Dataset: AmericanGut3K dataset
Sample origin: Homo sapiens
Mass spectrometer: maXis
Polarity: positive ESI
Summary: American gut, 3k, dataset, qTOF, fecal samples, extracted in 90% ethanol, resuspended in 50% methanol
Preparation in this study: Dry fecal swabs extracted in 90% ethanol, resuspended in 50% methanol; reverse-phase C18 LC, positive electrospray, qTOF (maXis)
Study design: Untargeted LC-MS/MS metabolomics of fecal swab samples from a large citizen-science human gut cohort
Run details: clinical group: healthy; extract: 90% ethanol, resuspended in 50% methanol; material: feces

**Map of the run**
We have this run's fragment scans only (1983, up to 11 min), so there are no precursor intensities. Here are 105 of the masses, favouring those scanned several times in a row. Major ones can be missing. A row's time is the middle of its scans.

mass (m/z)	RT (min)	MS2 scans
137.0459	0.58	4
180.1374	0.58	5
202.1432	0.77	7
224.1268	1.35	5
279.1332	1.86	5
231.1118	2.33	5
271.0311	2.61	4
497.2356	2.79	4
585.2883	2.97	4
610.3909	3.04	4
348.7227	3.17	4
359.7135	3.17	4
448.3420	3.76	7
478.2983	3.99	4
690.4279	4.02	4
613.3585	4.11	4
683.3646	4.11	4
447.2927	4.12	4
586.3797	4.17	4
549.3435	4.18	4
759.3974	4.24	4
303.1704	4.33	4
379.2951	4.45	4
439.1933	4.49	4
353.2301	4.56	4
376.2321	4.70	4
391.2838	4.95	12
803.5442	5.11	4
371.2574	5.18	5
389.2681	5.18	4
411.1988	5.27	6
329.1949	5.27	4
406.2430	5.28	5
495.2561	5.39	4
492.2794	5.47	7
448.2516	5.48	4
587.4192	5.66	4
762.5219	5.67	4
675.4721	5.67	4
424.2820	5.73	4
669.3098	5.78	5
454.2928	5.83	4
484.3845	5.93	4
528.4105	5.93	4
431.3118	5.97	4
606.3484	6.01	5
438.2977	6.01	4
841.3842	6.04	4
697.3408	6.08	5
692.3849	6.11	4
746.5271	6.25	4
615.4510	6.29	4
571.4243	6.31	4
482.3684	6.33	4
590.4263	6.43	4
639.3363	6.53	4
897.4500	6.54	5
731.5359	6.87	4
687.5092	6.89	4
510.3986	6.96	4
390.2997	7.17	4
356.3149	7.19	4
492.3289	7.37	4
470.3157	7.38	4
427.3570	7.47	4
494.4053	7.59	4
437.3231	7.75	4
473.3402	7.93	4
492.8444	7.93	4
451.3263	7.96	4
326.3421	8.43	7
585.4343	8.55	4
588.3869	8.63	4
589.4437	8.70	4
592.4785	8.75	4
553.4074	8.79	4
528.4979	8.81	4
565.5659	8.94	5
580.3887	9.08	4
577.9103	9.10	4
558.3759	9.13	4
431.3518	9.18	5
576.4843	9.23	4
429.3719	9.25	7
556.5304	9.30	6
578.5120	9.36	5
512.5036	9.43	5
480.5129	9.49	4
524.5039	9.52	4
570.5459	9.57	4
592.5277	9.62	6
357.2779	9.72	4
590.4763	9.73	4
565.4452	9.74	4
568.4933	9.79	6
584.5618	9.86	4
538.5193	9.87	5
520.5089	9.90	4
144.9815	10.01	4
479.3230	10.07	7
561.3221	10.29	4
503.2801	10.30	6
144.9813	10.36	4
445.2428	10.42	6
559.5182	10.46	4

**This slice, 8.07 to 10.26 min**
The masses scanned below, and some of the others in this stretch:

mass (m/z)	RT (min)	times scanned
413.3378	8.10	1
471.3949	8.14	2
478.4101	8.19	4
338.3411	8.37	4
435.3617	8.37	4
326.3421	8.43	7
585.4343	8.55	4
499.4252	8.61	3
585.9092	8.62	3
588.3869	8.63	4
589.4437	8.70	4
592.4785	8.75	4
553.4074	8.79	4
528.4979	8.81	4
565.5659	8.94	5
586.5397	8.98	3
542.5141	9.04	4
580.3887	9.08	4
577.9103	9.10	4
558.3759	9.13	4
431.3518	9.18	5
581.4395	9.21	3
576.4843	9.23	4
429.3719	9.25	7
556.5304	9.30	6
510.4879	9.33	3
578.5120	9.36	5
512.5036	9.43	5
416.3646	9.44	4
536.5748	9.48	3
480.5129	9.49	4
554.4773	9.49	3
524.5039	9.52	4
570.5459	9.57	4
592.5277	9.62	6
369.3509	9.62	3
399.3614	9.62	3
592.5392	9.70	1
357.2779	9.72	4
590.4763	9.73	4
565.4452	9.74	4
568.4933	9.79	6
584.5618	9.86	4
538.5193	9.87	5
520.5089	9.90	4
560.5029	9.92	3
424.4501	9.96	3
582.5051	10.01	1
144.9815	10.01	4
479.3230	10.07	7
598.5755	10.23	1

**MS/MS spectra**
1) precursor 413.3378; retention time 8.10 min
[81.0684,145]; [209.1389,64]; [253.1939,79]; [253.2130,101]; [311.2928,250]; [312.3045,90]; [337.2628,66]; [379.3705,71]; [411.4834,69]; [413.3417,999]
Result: Not annotated.

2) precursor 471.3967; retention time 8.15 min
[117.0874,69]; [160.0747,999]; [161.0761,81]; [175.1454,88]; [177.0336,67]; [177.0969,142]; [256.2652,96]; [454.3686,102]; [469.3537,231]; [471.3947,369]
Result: Tentatively N-arachinoyl-5-hydroxytryptamide, CCCCCCCCCCCCCCCCCCCC(=O)NCCc1c[nH]c2ccc(O)cc12 or a related isomer (C30H50N2O2, [M+H]+). Likely class: Indoles and derivatives.
Fragment ions: 471.3947 = C30H51N2O2+ precursor; 454.3686 = C30H48NO2+ (NH3 lost); 160.0747 = C10H10NO+

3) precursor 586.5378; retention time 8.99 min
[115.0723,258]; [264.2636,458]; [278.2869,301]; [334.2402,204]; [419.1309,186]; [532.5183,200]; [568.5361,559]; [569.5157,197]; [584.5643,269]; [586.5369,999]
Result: Composition C35H72NO5+; not identified further. This scan alone may not settle the call. Some main peaks are unassigned, so the spectrum may be mixed.

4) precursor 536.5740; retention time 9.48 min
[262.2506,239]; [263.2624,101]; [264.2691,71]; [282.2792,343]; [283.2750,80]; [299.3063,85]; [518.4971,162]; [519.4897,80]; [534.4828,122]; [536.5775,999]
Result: Best ion formula, uncertain: C36H74NO+. This scan alone may not settle the call.

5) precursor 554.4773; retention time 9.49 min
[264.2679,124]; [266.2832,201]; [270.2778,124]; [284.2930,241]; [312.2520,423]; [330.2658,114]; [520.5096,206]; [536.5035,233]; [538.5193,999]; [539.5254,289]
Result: Composition C33H64NO5+; not identified further. Some main peaks are unassigned, so the spectrum may be mixed.

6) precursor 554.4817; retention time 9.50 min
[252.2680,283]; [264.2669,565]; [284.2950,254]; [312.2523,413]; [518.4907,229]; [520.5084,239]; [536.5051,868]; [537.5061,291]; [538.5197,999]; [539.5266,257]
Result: Best ion formula, uncertain: C33H64NO5+. This scan alone may not settle the call. Some main peaks are unassigned, so the spectrum may be mixed.

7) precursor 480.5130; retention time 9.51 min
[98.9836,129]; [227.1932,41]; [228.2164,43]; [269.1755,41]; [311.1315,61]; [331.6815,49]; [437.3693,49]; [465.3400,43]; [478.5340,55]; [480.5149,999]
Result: Best ion formula, uncertain: C32H66NO+. This scan alone may not settle the call.

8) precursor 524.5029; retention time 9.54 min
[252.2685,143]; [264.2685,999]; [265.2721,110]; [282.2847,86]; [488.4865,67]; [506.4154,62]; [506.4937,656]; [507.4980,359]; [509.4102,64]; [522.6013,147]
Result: Likely formula C33H65NO3 ([M+H]+, ion C33H66NO3+). Likely class: Sphingolipids.
Fragment ions: 506.4937 = C33H64NO2+ (H2O lost); 264.2685 = C18H34N+; 252.2685 = C17H34N+

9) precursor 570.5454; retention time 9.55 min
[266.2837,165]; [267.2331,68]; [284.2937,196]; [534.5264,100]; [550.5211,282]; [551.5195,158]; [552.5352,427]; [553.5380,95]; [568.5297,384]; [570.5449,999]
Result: Likely formula C35H71NO4 ([M+H]+, ion C35H72NO4+).

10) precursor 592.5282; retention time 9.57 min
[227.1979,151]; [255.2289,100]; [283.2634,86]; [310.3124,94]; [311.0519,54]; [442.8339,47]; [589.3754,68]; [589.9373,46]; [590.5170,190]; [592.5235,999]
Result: Appears at about the same time as scan 9, and the two masses fit one molecule, C35H71NO4, as [M+H]+ there and [M+Na]+ here. That would make the ion C35H71NNaO4+.

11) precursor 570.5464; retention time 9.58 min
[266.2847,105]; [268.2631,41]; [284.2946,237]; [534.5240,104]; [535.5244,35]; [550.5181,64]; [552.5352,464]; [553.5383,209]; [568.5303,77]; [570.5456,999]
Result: A weak lead: Cer 35:0;O3, C35H71NO4, [M+H]+.
Fragment ions: 570.5456 = C35H72NO4+ precursor; 552.5352 = C35H70NO3+ (H2O lost); 534.5240 = C35H68NO2+ (2 H2O lost); 284.2946 = C18H38NO+; 268.2631 = C17H34NO+; 266.2847 = C18H36N+

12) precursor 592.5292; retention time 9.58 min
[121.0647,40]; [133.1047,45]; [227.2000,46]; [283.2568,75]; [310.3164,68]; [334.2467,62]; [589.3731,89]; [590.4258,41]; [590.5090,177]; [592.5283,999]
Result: Elutes with scan 11, and together they fit one molecule, C35H71NO4, as [M+H]+ there and [M+Na]+ here. The ion is then C35H71NNaO4+.

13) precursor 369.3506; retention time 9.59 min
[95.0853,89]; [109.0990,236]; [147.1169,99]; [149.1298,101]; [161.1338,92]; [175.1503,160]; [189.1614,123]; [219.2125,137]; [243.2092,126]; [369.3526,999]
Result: Composition C27H45+; not identified further. This scan alone may not settle the call.

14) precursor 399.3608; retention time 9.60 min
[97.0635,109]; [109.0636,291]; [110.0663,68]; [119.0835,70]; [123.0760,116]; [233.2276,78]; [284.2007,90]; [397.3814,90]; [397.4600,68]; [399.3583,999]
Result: Composition C28H47O+; not identified further. This scan alone may not settle the call.

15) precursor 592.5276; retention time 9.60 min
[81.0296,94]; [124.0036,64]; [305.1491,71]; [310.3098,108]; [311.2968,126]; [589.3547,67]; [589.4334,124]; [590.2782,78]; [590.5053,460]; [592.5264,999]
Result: Comes out with scan 11, and together they fit one molecule, C35H71NO4, as [M+H]+ there and [M+Na]+ here. The ion is then C35H71NNaO4+.

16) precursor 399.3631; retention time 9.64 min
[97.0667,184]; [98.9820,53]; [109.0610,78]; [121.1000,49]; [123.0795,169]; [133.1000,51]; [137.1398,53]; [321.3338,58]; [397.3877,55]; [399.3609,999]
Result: Composition C28H47O+; not identified further. This scan alone may not settle the call.

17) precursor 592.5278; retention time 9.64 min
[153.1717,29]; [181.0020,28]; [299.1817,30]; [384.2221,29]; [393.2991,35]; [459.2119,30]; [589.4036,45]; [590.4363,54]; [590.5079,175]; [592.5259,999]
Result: Comes out with scan 11, and the two masses fit one molecule, C35H71NO4, as [M+H]+ there and [M+Na]+ here. From this scan alone: Best ion formula, uncertain: C37H70NO4+. This scan alone may not settle the call.

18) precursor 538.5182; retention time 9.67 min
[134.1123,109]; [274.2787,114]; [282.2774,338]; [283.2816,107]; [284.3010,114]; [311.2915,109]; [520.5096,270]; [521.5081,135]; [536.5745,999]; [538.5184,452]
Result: Best ion formula, uncertain: C34H68NO3+.

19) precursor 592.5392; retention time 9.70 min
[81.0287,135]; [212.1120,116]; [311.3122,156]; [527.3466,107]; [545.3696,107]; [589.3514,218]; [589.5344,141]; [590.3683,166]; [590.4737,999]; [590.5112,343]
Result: Not annotated.

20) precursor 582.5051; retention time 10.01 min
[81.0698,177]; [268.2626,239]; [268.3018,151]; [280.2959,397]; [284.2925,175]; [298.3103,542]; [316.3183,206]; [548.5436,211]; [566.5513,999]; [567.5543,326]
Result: Best ion formula, uncertain: C35H68NO5+. This scan alone may not settle the call. Some main peaks are unassigned, so the spectrum may be mixed.

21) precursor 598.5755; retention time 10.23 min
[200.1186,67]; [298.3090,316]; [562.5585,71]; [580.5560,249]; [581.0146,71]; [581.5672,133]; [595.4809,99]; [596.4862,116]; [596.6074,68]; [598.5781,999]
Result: Best ion formula, uncertain: C37H76NO4+. This scan alone may not settle the call.

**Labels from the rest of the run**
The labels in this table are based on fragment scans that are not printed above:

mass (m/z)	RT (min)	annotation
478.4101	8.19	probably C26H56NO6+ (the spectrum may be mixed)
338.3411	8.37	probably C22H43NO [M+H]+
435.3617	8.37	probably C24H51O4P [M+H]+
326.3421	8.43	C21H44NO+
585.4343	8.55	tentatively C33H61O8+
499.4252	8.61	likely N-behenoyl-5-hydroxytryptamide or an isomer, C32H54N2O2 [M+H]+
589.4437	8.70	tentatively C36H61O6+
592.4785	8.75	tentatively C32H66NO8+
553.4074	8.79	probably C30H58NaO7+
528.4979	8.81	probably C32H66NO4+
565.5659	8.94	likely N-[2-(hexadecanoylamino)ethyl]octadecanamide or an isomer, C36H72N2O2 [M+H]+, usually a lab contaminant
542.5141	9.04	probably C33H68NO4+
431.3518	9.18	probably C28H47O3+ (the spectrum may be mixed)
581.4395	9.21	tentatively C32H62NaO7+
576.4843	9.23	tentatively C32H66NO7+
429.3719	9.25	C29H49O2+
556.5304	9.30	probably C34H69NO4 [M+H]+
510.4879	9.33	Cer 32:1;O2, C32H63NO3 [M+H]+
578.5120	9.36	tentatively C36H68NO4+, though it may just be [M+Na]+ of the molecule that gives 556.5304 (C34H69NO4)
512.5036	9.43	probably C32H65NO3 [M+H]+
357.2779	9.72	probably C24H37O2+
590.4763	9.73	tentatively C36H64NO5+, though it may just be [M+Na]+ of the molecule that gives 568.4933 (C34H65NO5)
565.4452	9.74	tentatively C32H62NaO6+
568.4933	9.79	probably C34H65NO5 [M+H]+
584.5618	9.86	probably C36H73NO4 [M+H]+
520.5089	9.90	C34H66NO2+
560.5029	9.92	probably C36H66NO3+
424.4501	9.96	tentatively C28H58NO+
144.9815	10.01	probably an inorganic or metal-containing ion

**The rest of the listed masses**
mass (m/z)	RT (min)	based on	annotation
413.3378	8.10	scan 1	not assigned
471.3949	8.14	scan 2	tentatively N-arachinoyl-5-hydroxytryptamide or an isomer, C30H50N2O2 [M+H]+
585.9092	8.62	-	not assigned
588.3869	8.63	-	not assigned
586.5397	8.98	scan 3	probably C35H72NO5+ (the spectrum may be mixed)
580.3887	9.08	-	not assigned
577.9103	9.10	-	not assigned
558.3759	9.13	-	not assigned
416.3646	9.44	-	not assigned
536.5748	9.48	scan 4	tentatively C36H74NO+
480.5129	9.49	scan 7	tentatively C32H66NO+
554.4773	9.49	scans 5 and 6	probably C33H64NO5+ (the spectrum may be mixed)
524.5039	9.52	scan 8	probably C33H65NO3 [M+H]+
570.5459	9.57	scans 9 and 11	tentatively Cer 35:0;O3, C35H71NO4 [M+H]+
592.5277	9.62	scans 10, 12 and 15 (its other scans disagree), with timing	probably [M+Na]+ of the molecule that gives 570.5459 (tentatively Cer 35:0;O3)
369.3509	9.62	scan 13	probably C27H45+
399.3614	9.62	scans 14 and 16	probably C28H47O+
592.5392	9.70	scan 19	not assigned
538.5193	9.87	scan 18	tentatively C34H68NO3+
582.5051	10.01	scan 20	tentatively C35H68NO5+ (the spectrum may be mixed)
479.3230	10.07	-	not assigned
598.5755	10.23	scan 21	tentatively C37H76NO4+

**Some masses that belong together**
- At 9.57 min, 2 masses probably come from one molecule, tentatively Cer 35:0;O3 (C35H71NO4): 570.5459 [M+H]+ and 592.5277 [M+Na]+.